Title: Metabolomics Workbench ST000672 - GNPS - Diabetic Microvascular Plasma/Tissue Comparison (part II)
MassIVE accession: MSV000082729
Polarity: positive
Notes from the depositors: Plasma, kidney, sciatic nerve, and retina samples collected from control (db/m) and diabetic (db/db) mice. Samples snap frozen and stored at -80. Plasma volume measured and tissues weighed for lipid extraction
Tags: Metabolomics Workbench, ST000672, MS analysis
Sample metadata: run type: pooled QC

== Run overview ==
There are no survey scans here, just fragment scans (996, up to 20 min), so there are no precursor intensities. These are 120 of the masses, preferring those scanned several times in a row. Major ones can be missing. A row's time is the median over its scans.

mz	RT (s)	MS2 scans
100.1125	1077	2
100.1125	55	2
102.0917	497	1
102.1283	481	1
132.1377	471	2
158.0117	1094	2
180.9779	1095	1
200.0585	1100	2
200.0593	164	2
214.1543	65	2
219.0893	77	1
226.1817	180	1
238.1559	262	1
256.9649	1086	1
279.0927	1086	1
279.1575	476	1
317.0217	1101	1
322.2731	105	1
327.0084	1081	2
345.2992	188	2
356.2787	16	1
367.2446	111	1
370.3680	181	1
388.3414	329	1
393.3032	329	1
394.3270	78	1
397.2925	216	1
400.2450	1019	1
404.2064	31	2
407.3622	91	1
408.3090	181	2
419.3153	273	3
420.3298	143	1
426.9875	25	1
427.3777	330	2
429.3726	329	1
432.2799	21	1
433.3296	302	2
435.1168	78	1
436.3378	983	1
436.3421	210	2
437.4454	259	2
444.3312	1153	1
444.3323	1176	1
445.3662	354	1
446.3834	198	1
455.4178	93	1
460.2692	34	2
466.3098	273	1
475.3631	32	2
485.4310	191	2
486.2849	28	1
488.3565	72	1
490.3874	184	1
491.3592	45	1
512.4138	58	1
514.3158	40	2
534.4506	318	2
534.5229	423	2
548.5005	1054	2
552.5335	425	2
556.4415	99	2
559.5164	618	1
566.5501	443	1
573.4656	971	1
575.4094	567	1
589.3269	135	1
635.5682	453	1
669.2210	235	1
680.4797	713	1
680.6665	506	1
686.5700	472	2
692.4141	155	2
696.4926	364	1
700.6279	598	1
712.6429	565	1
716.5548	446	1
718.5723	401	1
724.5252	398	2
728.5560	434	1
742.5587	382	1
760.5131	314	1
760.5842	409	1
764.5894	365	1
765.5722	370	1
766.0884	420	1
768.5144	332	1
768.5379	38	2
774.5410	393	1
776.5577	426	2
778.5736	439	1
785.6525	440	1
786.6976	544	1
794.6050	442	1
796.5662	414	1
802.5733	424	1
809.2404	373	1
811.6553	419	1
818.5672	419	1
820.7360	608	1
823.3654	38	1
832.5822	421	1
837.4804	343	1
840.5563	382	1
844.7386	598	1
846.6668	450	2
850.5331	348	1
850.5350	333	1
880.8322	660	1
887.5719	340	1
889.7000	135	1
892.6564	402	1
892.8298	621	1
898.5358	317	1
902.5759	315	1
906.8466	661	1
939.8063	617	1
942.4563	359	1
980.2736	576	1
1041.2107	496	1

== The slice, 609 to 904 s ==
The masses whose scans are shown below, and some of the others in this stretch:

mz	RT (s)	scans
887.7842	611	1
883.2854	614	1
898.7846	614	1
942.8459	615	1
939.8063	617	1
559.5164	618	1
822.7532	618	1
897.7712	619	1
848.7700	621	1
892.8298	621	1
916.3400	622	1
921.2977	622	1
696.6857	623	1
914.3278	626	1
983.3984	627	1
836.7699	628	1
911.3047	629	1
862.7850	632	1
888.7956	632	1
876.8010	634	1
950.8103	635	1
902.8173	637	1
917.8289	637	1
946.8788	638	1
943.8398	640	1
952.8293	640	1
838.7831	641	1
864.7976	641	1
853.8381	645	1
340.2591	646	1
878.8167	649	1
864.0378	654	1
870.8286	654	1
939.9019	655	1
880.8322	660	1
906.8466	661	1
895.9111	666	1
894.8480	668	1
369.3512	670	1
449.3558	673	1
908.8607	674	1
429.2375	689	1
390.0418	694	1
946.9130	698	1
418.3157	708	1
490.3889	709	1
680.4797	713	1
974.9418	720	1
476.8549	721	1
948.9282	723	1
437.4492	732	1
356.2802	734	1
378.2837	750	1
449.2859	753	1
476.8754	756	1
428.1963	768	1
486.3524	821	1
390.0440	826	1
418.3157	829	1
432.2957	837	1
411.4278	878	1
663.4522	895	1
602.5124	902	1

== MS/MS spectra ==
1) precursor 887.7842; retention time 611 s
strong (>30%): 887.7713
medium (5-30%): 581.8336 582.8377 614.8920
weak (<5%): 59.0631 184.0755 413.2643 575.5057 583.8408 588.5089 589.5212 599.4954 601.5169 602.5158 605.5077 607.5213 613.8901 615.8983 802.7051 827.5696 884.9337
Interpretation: Best ion formula, uncertain: C55H103N2O6+. Another ion of the same compound would help confirm this.

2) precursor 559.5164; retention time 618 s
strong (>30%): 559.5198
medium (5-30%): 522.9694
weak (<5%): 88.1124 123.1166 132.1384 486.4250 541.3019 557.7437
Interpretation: Low-mass fragments fit 132.1384 C7H18NO+, 123.1166 C9H15+, 88.1124 C5H14N+. No formula scored well. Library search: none.

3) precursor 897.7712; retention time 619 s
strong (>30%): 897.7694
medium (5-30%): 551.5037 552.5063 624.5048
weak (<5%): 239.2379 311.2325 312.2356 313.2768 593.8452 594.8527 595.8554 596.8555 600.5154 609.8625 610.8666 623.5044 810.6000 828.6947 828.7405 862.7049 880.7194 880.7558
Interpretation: Ion formula C57H102NO6+; adduct and structure open. The selected precursor is its M+1 isotope peak.

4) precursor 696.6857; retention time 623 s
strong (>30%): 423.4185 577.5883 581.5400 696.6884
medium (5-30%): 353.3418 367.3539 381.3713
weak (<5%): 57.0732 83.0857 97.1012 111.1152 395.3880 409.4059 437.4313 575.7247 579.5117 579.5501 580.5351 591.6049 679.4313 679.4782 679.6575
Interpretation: Best ion formula, uncertain: C44H90NO4+.
Peak formulas, by exact mass: 696.6884: C44H90NO4+ precursor | 679.6575: C44H87O4+ (loss of NH3) | 591.6049: C40H79O2+ (loss of C4H11NO2) | 577.5883: C39H77O2+ (loss of C5H13NO2) | 423.4185: C28H55O2+ | 395.3880: C26H51O2+ | 381.3713: C25H49O2+ | 353.3418: C23H45O2+

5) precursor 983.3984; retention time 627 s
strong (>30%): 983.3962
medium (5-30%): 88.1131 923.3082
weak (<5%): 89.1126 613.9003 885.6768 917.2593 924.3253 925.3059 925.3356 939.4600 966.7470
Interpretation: Mass differences fit C3H9N to 924.3253. Low-mass fragments fit 88.1131 C5H14N+. No formula scored well. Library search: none.

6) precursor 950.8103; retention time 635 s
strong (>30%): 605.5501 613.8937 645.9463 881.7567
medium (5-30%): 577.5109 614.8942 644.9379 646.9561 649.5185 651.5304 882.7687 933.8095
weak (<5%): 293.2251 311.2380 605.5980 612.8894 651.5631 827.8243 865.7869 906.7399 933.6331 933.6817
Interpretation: triacylglycerol; TG 58:7; C61H104O6; [M+NH4]+.
Peak formulas, by exact mass: 882.7687: C60H100NO3+ | 881.7567: C57H101O6+ (loss of C4H7N) | 651.5304: C43H71O4+ | 649.5185: C43H69O4+ | 605.5501: C39H73O4+ | 311.2380: C22H31O+

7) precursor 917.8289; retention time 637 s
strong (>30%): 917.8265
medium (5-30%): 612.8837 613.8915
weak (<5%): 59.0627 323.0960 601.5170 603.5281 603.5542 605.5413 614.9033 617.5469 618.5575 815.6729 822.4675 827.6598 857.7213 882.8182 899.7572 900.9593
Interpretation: Best ion formula, uncertain: C58H110NO6+. The selected precursor is its M+1 isotope peak.

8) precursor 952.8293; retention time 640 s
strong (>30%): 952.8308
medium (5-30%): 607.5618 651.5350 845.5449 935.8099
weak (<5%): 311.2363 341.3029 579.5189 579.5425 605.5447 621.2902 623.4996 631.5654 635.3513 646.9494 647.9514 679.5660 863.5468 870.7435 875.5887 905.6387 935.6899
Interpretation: triacylglycerol; TG 58:6; C61H106O6; [M+NH4]+. Sum composition; the individual chains are not resolved.
Peak formulas, by exact mass: 952.8308: C61H110NO6+ precursor | 935.8099: C61H107O6+ (loss of NH3) | 679.5660: C45H75O4+ | 651.5350: C43H71O4+ | 623.4996: C41H67O4+ | 607.5618: C39H75O4+ | 311.2363: C22H31O+

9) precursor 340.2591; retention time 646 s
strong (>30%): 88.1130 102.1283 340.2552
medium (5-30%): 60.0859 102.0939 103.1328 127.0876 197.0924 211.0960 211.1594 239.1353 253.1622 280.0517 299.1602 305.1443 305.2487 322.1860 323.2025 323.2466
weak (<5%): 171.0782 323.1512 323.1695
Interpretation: Low-mass fragments fit 127.0876 C6H11N2O+, 102.1283 C6H16N+, 88.1130 C5H14N+. Formula candidates: C18H34N3O3+, score 0.09. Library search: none.

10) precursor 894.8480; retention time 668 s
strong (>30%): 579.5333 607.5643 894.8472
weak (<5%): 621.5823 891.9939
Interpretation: Ion C56H112NO6+, likely [M+NH4]+ of C56H108O6; structure open. Likely class: Glycerolipids.
Peak formulas, by exact mass: 894.8472: C56H112NO6+ precursor | 607.5643: C39H75O4+ | 579.5333: C37H71O4+

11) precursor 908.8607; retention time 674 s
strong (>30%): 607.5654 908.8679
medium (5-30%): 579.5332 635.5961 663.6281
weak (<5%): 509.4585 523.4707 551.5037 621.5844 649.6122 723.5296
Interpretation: Level 3: TG 54:0 | C57H110O6 | [M+NH4]+. Sum composition; the individual chains are not resolved.
Peak formulas, by exact mass: 908.8679: C57H114NO6+ precursor | 663.6281: C43H83O4+ | 649.6122: C42H81O4+ | 635.5961: C41H79O4+ | 607.5654: C39H75O4+ | 579.5332: C37H71O4+ | 551.5037: C35H67O4+ | 523.4707: C33H63O4+

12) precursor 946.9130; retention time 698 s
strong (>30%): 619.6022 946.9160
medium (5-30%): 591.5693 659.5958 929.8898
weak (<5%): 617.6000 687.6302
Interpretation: Ion C61H120NO5+, likely [M+NH4]+ of C61H116O5; structure open. Likely class: Glycerolipids.
Peak formulas, by exact mass: 946.9160: C61H120NO5+ precursor | 929.8898: C61H117O5+ (loss of NH3) | 619.6022: C41H79O3+ | 591.5693: C39H75O3+

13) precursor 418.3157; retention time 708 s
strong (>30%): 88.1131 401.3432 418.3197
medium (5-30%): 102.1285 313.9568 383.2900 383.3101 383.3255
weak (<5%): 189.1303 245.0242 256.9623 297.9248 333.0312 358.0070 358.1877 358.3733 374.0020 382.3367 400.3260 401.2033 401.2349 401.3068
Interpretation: Low-mass fragments fit 102.1285 C6H16N+, 88.1131 C5H14N+. No formula scored well. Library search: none.

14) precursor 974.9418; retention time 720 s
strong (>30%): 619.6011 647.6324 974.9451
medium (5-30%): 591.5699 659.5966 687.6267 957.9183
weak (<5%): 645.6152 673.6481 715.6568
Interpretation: Best ion formula, uncertain: C63H124NO5+.
Peak formulas, by exact mass: 974.9451: C63H124NO5+ precursor | 957.9183: C63H121O5+ (loss of NH3) | 647.6324: C43H83O3+ | 619.6011: C41H79O3+ | 591.5699: C39H75O3+

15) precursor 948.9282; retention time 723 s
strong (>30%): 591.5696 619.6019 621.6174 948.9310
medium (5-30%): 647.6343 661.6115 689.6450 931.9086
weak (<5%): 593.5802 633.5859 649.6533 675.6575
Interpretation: Best ion formula, uncertain: C61H122NO5+.
Peak formulas, by exact mass: 948.9310: C61H122NO5+ precursor | 931.9086: C61H119O5+ (loss of NH3) | 647.6343: C43H83O3+ | 621.6174: C41H81O3+ | 619.6019: C41H79O3+ | 591.5696: C39H75O3+

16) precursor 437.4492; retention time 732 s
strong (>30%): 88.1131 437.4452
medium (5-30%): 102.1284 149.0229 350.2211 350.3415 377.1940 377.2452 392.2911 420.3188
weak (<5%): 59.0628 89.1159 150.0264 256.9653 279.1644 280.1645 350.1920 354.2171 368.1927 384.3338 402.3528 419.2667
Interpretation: Low-mass fragments fit 102.1284 C6H16N+, 88.1131 C5H14N+. No formula scored well. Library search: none.

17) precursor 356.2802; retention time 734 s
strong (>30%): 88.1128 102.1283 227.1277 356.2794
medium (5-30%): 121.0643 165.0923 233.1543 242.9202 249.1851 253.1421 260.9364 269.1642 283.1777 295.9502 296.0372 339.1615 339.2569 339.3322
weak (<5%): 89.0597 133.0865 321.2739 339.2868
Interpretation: Ion formula C20H38NO4+; adduct and structure open.
Peak formulas, by exact mass: 356.2794: C20H38NO4+ precursor | 227.1277: C12H19O4+ (loss of C8H19N) | 165.0923: C10H13O2+ | 121.0643: C8H9O+

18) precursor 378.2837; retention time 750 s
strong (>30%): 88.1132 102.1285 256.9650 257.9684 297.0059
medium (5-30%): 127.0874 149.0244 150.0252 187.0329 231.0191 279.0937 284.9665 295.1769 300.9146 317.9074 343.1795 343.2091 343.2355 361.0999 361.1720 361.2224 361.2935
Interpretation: Low-mass fragments fit 127.0874 C6H11N2O+, 102.1285 C6H16N+, 88.1132 C5H14N+. No formula scored well. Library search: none.

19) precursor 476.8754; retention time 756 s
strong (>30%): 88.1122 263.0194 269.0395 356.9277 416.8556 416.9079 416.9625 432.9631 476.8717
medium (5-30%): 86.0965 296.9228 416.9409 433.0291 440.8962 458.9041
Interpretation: Mass differences fit C2H4O2 to 416.8556. Low-mass fragments fit 88.1122 C5H14N+, 86.0965 C5H12N+. No formula scored well. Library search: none.

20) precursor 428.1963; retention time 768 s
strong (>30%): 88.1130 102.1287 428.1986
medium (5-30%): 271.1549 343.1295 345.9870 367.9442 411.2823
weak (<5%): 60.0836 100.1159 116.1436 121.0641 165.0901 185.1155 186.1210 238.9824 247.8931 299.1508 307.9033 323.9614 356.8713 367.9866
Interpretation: Low-mass fragments fit 102.1287 C6H16N+, 88.1130 C5H14N+. Formula candidates: C26H26N3O3+, score 0.27. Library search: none.

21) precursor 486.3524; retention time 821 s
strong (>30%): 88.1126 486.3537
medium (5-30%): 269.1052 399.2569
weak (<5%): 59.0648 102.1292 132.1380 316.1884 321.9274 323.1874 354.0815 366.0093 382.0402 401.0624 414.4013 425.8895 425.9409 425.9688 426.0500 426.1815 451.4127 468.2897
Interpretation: Low-mass fragments fit 132.1380 C7H18NO+, 88.1126 C5H14N+. No formula scored well. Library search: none.

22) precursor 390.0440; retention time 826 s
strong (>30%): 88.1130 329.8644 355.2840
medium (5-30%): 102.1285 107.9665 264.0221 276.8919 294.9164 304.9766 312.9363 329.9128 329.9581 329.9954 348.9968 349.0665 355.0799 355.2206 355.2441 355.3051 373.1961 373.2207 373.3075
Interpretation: Low-mass fragments fit 102.1285 C6H16N+, 88.1130 C5H14N+. No formula scored well. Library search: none.

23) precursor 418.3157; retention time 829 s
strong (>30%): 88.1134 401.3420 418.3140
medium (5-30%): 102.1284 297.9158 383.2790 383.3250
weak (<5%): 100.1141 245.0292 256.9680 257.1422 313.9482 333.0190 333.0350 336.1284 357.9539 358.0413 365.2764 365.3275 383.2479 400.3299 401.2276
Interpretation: Mass differences fit H2O + NH3 to 383.2790. Low-mass fragments fit 102.1284 C6H16N+. No formula scored well. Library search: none.

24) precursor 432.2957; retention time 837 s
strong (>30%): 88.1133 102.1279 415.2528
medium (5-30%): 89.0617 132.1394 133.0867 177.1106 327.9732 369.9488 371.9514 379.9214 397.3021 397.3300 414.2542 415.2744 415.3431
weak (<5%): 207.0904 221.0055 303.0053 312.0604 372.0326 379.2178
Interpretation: Low-mass fragments fit 133.0867 C6H13O3+, 132.1394 C7H18NO+, 102.1279 C6H16N+, 88.1133 C5H14N+. No formula scored well. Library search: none.

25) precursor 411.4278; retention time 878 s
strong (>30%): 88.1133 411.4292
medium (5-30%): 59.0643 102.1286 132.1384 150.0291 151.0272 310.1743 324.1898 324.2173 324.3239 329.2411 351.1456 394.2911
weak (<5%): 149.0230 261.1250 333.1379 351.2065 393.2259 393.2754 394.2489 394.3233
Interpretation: Low-mass fragments fit 132.1384 C7H18NO+, 102.1286 C6H16N+. No formula scored well. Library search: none.

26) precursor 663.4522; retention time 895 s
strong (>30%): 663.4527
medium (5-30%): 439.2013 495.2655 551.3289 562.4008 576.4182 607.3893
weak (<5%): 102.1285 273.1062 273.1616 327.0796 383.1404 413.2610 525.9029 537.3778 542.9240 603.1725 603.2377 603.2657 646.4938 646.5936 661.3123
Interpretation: Tentatively Tris(2,4-di-tert-butylphenyl)phosphate, CC(C)(C)c1ccc(OP(=O)(Oc2ccc(C(C)(C)C)cc2C(C)(C)C)Oc2ccc(C(C)(C)C)cc2C(C)(C)C)c(C(C)(C)C)c1 or a related isomer (C42H63O4P, [M+H]+). Likely class: Organic phosphoric acids and derivatives. This scan alone may not settle the call.
Peak formulas, by exact mass: 663.4527: C42H64O4P+ precursor | 607.3893: C38H56O4P+ (loss of C4H8) | 551.3289: C34H48O4P+ (loss of C8H16) | 495.2655: C30H40O4P+ (loss of C12H24) | 439.2013: C26H32O4P+ | 383.1404: C22H24O4P+
Chance of each structure for C42H63O4P [M+H]+: Tris(2,4-di-tert-butylphenyl)phosphate, CC(C)(C)c1ccc(OP(=O)(Oc2ccc(C(C)(C)C)cc2C(C)(C)C)Oc2ccc(C(C)(C)C)cc2C(C)(C)C)c(C(C)(C)C)c1 35% | tris(3,5-ditert-butylphenyl) phosphate, CC(C)(C)c1cc(OP(=O)(Oc2cc(C(C)(C)C)cc(C(C)(C)C)c2)Oc2cc(C(C)(C)C)cc(C(C)(C)C)c2)cc(C(C)(C)C)c1 7% | tris(2,5-ditert-butylphenyl) phosphate, CC(C)(C)c1ccc(C(C)(C)C)c(OP(=O)(Oc2cc(C(C)(C)C)ccc2C(C)(C)C)Oc2cc(C(C)(C)C)ccc2C(C)(C)C)c1 5% | tris(3,4-ditert-butylphenyl) phosphate, CC(C)(C)c1ccc(OP(=O)(Oc2ccc(C(C)(C)C)c(C(C)(C)C)c2)Oc2ccc(C(C)(C)C)c(C(C)(C)C)c2)cc1C(C)(C)C 5% | tris(2,3-ditert-butylphenyl) phosphate, CC(C)(C)c1cccc(OP(=O)(Oc2cccc(C(C)(C)C)c2C(C)(C)C)Oc2cccc(C(C)(C)C)c2C(C)(C)C)c1C(C)(C)C 4% | something else 44%

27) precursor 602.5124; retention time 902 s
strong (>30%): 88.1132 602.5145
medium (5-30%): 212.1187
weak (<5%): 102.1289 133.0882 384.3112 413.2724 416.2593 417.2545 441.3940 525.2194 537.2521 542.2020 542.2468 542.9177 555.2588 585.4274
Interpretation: Low-mass fragments fit 88.1132 C5H14N+. Formula candidates: C38H68NO4+, score 0.35. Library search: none.

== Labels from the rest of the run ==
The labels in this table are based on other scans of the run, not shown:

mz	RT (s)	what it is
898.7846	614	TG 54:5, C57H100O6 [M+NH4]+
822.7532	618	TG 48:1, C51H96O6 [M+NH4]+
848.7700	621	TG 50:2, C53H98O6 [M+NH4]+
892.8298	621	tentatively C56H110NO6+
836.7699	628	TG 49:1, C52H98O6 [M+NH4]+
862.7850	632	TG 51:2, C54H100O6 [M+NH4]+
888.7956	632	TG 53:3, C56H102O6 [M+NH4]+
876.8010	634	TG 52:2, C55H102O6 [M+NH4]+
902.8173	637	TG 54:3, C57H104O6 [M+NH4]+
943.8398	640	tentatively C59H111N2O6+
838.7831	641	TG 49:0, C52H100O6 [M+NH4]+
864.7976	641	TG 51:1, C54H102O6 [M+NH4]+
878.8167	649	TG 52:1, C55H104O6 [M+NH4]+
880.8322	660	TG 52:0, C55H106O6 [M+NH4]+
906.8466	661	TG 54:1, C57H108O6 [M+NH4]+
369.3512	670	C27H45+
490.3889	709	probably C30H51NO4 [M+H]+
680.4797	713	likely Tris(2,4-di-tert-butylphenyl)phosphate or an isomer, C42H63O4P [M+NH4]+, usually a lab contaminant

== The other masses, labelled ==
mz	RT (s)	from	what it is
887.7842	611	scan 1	tentatively C55H103N2O6+
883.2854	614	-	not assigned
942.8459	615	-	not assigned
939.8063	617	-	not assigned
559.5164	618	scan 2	not assigned
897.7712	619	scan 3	perhaps an isotope peak of C57H102NO6+
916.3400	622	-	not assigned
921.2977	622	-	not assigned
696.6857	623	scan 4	tentatively C44H90NO4+
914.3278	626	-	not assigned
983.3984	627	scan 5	not assigned
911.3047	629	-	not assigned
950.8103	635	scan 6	TG 58:7, C61H104O6 [M+NH4]+
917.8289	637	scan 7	perhaps an isotope peak of C58H110NO6+
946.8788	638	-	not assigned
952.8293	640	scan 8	TG 58:6, C61H106O6 [M+NH4]+
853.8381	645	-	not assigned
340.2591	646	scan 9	not assigned
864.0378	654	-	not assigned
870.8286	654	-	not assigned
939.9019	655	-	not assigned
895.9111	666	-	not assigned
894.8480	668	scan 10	probably C56H108O6 [M+NH4]+
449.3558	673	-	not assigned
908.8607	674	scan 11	TG 54:0, C57H110O6 [M+NH4]+
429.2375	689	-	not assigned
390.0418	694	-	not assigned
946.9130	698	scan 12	probably C61H116O5 [M+NH4]+
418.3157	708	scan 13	not assigned
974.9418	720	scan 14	tentatively C63H124NO5+
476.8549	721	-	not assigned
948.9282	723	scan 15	tentatively C61H122NO5+
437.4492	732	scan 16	not assigned
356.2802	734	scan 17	C20H38NO4+
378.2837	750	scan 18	not assigned
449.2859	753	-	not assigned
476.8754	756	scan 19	not assigned
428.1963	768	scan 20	not assigned
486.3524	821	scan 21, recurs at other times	not assigned (perhaps background, or a peak's tail)
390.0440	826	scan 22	not assigned
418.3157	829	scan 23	not assigned
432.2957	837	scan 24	not assigned
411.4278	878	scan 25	not assigned
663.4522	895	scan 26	tentatively Tris(2,4-di-tert-butylphenyl)phosphate or an isomer, C42H63O4P [M+H]+, usually a lab contaminant
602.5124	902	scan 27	not assigned